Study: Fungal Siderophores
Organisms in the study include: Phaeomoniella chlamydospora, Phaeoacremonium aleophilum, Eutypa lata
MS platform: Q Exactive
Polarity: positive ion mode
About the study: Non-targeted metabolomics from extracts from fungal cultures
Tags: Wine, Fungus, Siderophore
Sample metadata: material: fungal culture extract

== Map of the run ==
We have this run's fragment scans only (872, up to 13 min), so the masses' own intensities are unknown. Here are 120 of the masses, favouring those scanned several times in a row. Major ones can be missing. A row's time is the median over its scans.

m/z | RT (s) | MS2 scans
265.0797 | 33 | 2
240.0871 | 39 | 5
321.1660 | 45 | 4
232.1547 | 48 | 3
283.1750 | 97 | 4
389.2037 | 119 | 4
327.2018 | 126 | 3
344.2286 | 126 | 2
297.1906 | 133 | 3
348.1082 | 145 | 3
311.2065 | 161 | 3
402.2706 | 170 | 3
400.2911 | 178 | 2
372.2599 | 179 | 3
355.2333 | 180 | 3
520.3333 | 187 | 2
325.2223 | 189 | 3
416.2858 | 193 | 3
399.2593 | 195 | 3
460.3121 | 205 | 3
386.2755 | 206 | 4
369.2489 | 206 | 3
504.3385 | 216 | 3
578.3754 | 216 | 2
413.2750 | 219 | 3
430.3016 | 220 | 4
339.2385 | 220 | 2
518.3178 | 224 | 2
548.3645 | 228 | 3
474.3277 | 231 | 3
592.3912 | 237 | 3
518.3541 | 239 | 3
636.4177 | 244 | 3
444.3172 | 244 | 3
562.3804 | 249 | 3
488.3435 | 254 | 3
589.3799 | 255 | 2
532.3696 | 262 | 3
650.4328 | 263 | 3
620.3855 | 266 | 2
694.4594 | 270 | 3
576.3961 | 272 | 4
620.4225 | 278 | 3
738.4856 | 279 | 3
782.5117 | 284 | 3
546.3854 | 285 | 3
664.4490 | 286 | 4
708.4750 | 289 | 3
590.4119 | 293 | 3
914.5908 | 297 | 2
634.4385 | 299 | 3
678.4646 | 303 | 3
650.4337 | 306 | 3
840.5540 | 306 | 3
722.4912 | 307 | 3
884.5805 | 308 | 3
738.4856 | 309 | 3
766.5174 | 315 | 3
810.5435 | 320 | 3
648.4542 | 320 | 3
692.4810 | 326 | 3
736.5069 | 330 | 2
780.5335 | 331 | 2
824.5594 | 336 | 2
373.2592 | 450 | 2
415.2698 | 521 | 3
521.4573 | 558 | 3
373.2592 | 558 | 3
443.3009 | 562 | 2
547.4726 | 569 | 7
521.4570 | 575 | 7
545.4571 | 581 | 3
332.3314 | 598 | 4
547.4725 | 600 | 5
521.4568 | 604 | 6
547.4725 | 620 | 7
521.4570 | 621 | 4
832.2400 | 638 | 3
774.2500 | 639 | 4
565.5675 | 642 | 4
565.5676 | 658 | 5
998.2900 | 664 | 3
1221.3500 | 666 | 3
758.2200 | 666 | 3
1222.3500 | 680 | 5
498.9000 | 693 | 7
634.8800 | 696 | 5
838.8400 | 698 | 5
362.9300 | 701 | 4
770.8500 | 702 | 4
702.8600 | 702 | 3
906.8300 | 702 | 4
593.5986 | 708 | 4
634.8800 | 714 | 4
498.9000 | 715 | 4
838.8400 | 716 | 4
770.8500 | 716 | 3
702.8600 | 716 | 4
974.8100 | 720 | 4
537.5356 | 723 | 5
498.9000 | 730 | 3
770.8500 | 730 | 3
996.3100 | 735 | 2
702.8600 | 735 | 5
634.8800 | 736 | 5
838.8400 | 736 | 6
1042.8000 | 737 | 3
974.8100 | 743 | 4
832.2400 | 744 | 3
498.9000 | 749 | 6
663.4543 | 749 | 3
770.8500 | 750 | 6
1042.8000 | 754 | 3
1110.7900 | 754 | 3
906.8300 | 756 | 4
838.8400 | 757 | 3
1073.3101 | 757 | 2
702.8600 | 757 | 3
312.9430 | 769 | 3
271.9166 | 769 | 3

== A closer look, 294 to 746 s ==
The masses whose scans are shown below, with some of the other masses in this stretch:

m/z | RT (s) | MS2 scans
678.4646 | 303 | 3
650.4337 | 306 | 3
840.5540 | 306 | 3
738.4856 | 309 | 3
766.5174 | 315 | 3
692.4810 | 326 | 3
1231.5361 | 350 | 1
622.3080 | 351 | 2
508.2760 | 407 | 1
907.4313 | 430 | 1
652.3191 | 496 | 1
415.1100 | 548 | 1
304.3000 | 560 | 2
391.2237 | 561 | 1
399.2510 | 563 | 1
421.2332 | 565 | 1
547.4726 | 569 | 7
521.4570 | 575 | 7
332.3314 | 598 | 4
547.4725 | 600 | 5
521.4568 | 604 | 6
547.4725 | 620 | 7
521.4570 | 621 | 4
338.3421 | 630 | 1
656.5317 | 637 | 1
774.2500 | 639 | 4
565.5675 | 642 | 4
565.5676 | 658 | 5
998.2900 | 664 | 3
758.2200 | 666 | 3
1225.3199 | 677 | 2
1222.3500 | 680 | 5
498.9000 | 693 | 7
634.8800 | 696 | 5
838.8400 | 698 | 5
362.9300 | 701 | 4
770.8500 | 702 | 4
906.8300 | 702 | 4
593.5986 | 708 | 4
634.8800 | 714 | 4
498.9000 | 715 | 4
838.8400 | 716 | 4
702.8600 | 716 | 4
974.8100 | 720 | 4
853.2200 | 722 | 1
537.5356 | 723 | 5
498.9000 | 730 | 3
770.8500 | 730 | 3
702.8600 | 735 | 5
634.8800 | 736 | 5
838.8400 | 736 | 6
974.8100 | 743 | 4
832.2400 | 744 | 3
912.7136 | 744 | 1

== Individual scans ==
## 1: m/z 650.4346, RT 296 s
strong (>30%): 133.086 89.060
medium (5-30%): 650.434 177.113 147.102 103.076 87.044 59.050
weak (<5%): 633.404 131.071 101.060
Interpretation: Ion C29H64NO14+, likely [M+NH4]+ of C29H60O14; structure open. Likely class: Organooxygen compounds.
Annotated peaks: 59.050 C3H7O+; 87.044 C4H7O2+; 89.060 C4H9O2+; 103.076 C5H11O2+; 147.102 C7H15O3+; 650.434 C29H64NO14+ precursor

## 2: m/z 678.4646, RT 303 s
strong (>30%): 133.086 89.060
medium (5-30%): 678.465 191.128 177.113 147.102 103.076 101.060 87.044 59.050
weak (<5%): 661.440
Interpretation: Ion C31H68NO14+, likely [M+NH4]+ of C31H64O14; structure open. Likely class: Organooxygen compounds.
Annotated peaks: 59.050 C3H7O+; 87.044 C4H7O2+; 89.060 C4H9O2+; 101.060 C5H9O2+; 103.076 C5H11O2+; 147.102 C7H15O3+; 191.128 C9H19O4+; 661.440 C31H65O14+ loss of NH3; 678.465 C31H68NO14+ precursor

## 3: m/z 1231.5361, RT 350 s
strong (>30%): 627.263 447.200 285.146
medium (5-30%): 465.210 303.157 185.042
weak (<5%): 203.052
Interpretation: Tentative composition C56H88NaO28+. This ion alone may not settle the call.
Annotated peaks: 185.042 C6H10NaO5+; 203.052 C6H12NaO6+; 285.146 C16H22NaO3+; 303.157 C16H24NaO4+; 447.200 C22H32NaO8+; 465.210 C22H34NaO9+

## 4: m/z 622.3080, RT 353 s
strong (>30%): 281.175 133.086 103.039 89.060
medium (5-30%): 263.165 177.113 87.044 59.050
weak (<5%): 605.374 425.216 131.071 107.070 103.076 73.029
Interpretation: Tentative composition C28H48NO14+.
Annotated peaks: 59.050 C3H7O+; 73.029 C3H5O2+; 87.044 C4H7O2+; 89.060 C4H9O2+; 103.039 C4H7O3+; 103.076 C5H11O2+; 263.165 C16H23O3+; 281.175 C16H25O4+

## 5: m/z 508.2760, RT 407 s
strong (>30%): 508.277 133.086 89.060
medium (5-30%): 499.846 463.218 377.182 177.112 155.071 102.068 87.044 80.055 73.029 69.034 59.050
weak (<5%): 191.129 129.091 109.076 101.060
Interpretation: Precursor loses C2H7N to 463.218. Formula candidates: C23H42NO11+, score 0.79. Assuming C23H42NO11+: assigned product ions: 463.218 C21H35O11+, 191.129 C9H19O4+, 155.071 C8H11O3+, 129.091 C7H13O2+, 101.060 C5H9O2+, 89.060 C4H9O2+, 87.044 C4H7O2+, 73.029 C3H5O2+, 69.034 C4H5O+, 59.050 C3H7O+.

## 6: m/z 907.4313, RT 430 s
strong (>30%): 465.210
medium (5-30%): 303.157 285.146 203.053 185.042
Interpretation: Tentative composition C44H68NaO18+.
Annotated peaks: 185.042 C6H10NaO5+; 203.053 C6H12NaO6+; 285.146 C16H22NaO3+; 303.157 C16H24NaO4+; 465.210 C22H34NaO9+

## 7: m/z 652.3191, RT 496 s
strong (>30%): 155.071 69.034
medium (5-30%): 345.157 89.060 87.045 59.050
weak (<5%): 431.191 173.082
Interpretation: Ion C29H50NO15+, likely [M+NH4]+ of C29H46O15; structure open. Likely class: Carboxylic acids and derivatives.
Annotated peaks: 59.050 C3H7O+; 69.034 C4H5O+; 87.045 C4H7O2+; 89.060 C4H9O2+; 155.071 C8H11O3+
Structure candidates for C29H46O15 [M+NH4]+, most likely first: 17% COC(=O)CC(C)OC(=O)CC(C)OC(=O)CC(C)OC(=O)CC(C)OC(=O)CC(C)OC(=O)CC(C)OC(=O)CC(C)O (in silico); 83% not listed

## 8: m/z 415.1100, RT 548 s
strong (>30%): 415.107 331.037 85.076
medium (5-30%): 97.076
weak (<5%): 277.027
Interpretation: By mass alone: 97.076 C5H9N2+, 85.076 C4H9N2+.

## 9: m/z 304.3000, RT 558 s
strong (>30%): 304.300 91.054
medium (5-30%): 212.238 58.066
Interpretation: [M]+ of C21H38N: Benzododecinium, CCCCCCCCCCCC[N+](C)(C)Cc1ccccc1, or an isomer much like it. Likely class: Benzene and substituted derivatives.
Annotated peaks: 58.066 C3H8N+; 91.054 C7H7+; 212.238 C14H30N+ loss of C7H8; 304.300 C21H38N+ precursor

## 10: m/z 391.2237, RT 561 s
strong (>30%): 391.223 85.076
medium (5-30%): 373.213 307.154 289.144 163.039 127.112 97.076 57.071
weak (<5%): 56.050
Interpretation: Precursor loses H2O to 373.213. Formula candidates: C21H31N2O5+, score 0.87. Top candidate: [M+H]+ of C21H30N2O5. Assuming C21H31N2O5+: fragment formulas: 373.213 C21H29N2O4+, 307.154 C17H23O5+, 289.144 C17H21O4+, 163.039 C9H7O3+, 127.112 C8H15O+, 97.076 C5H9N2+, 85.076 C4H9N2+, 57.071 C4H9+, 56.050 C3H6N+.

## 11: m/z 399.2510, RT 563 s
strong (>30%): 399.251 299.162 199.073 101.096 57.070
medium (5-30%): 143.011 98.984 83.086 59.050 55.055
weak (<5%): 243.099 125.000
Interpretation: Neutral formula C18H39O7P ([M+H]+); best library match Tri(butoxyethyl)phosphate, SMILES CCCCOCCOP(=O)(OCCOCCCC)OCCOCCCC. (Organic acids and derivatives / Organic phosphoric acids and derivatives).
Annotated peaks: 55.055 C4H7+; 57.070 C4H9+; 59.050 C3H7O+; 83.086 C6H11+; 98.984 H4O4P+; 101.096 C6H13O+; 125.000 C2H6O4P+; 143.011 C2H8O5P+; 199.073 C6H16O5P+; 243.099 C8H20O6P+; 299.162 C12H28O6P+; 399.251 C18H40O7P+ precursor

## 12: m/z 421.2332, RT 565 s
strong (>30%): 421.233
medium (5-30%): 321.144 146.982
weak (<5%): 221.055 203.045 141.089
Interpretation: Comes out with scan 11, and the two masses fit one molecule, C18H39O7P, as [M+H]+ there and [M+Na]+ here. The ion is then C18H39NaO7P+.
Annotated peaks: 146.982 C2H5NaO4P+; 203.045 C6H13NaO4P+; 221.055 C6H15NaO5P+; 321.144 C12H27NaO6P+; 421.233 C18H39NaO7P+ precursor
Structure candidates for C18H39O7P [M+Na]+, most likely first: 17% Tri(butoxyethyl)phosphate, CCCCOCCOP(=O)(OCCOCCCC)OCCOCCCC; 83% not listed

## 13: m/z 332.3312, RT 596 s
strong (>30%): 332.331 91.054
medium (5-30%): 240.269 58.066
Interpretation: [M]+ of C23H42N: Benzyl-dimethyl-tetradecylammonium, CCCCCCCCCCCCCC[N+](C)(C)Cc1ccccc1, or an isomer much like it. Likely class: Benzene and substituted derivatives.
Annotated peaks: 58.066 C3H8N+; 91.054 C7H7+; 240.269 C16H34N+ loss of C7H8; 332.331 C23H42N+ precursor

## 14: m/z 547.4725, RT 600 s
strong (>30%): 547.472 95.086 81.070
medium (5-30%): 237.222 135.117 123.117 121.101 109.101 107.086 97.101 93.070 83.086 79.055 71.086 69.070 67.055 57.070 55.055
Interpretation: Ion C35H63O4+, likely [M+H-H2O]+ of C35H64O5; structure open. Likely class: Glycerolipids.
Annotated peaks: 55.055 C4H7+; 57.070 C4H9+; 67.055 C5H7+; 69.070 C5H9+; 71.086 C5H11+; 79.055 C6H7+; 81.070 C6H9+; 83.086 C6H11+; 93.070 C7H9+; 95.086 C7H11+; 97.101 C7H13+; 107.086 C8H11+; 109.101 C8H13+; 121.101 C9H13+; 123.117 C9H15+; 135.117 C10H15+; 237.222 C16H29O+; 547.472 C35H63O4+ precursor

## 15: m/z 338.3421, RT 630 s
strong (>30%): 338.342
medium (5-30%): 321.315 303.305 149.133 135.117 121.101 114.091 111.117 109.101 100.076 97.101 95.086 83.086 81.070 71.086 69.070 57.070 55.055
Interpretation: Lipid FA 22:1 amide (C22H43NO, [M+H]+), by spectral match. Class: fatty acid amide.
Annotated peaks: 55.055 C4H7+; 57.070 C4H9+; 69.070 C5H9+; 71.086 C5H11+; 81.070 C6H9+; 83.086 C6H11+; 95.086 C7H11+; 97.101 C7H13+; 100.076 C5H10NO+; 109.101 C8H13+; 111.117 C8H15+; 114.091 C6H12NO+; 121.101 C9H13+; 135.117 C10H15+; 149.133 C11H17+; 303.305 C22H39+ loss of H2O + NH3; 321.315 C22H41O+ loss of NH3; 338.342 C22H44NO+ precursor

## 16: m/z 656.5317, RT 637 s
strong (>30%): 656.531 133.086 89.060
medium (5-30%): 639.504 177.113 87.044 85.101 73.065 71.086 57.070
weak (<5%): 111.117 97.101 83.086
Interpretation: [M+NH4]+ of C34H70O10; probably CCCCCCCCCCCCCCCCOCCOCCOCCOCCOCCOCCOCCOCCOCCO or a near isomer. Likely class: Organooxygen compounds.
Annotated peaks: 57.070 C4H9+; 71.086 C5H11+; 73.065 C4H9O+; 85.101 C6H13+; 87.044 C4H7O2+; 639.504 C34H71O10+ loss of NH3; 656.531 C34H74NO10+ precursor

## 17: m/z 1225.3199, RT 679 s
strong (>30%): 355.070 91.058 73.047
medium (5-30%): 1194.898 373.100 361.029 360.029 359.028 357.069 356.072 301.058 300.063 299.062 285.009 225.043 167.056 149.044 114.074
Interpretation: By mass alone: 149.044 C5H9O5+.

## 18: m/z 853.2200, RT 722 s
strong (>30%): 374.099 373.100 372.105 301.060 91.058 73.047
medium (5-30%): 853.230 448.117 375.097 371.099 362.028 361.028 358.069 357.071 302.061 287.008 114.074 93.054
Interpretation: By mass alone: 93.054 C3H9O3+.

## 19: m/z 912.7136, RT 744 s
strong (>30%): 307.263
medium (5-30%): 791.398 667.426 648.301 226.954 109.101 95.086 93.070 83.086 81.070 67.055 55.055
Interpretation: By mass alone: 109.101 C8H13+, 95.086 C7H11+, 93.070 C7H9+, 83.086 C6H11+, 81.070 C6H9+, 67.055 C5H7+.

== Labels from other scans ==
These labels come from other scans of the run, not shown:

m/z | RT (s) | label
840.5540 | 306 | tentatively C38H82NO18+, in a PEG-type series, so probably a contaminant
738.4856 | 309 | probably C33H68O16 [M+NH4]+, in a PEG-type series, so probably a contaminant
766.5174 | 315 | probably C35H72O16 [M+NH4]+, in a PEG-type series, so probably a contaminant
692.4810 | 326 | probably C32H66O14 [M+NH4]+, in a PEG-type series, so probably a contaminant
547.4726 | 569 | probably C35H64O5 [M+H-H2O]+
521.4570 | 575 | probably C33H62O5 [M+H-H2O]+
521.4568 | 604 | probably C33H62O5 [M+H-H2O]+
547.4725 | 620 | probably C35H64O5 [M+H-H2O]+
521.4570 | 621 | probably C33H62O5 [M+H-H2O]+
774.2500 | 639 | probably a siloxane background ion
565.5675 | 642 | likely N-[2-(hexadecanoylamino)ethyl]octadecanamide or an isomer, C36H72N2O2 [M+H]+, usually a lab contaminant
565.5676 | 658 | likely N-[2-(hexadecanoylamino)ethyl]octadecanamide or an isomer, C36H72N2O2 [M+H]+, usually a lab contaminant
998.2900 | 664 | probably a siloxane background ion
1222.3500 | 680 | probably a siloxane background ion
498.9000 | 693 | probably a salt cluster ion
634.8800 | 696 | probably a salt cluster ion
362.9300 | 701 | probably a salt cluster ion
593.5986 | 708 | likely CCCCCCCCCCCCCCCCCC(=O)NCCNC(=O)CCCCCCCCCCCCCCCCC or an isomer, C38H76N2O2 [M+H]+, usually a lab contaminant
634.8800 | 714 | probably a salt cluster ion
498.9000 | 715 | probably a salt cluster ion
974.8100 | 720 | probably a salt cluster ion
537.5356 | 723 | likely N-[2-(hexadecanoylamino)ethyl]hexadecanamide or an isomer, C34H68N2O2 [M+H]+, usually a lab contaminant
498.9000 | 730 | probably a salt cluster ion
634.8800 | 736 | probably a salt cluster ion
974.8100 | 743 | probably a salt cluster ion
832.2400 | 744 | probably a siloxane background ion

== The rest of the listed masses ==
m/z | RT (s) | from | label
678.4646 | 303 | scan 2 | probably C31H64O14 [M+NH4]+, in a PEG-type series, so probably a contaminant
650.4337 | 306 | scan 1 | probably C29H60O14 [M+NH4]+, in a PEG-type series, so probably a contaminant
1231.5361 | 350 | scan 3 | tentatively C56H88NaO28+
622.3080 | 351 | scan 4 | tentatively C28H48NO14+
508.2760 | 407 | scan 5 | not assigned
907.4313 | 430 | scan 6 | tentatively C44H68NaO18+
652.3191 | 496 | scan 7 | probably C29H46O15 [M+NH4]+
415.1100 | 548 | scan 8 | not assigned
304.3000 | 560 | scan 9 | Benzododecinium or an isomer, C21H38N [M]+, usually a lab contaminant
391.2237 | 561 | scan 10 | not assigned
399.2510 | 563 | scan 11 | putatively Tri(butoxyethyl)phosphate, C18H39O7P [M+H]+, usually a lab contaminant
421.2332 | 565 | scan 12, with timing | probably [M+Na]+ of the molecule that gives 399.2510 (putatively Tri(butoxyethyl)phosphate), usually a lab contaminant
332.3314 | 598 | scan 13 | Benzyl-dimethyl-tetradecylammonium or an isomer, C23H42N [M]+, usually a lab contaminant
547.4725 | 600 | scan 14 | probably C35H64O5 [M+H-H2O]+
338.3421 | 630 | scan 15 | putatively FA 22:1 amide, C22H43NO [M+H]+, usually a lab contaminant
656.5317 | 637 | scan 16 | likely CCCCCCCCCCCCCCCCOCCOCCOCCOCCOCCOCCOCCOCCOCCO or an isomer, C34H70O10 [M+NH4]+, usually a lab contaminant
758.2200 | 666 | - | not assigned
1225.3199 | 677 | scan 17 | not assigned
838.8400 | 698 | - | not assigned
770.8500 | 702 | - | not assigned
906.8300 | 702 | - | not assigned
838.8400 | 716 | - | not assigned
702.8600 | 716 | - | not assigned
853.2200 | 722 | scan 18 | not assigned
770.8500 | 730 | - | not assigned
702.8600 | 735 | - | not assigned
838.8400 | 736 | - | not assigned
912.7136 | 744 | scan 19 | not assigned

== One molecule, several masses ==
- At 563 s, 2 masses probably come from one molecule, putatively Tri(butoxyethyl)phosphate (C18H39O7P), usually a lab contaminant: 399.2510 [M+H]+ and 421.2332 [M+Na]+.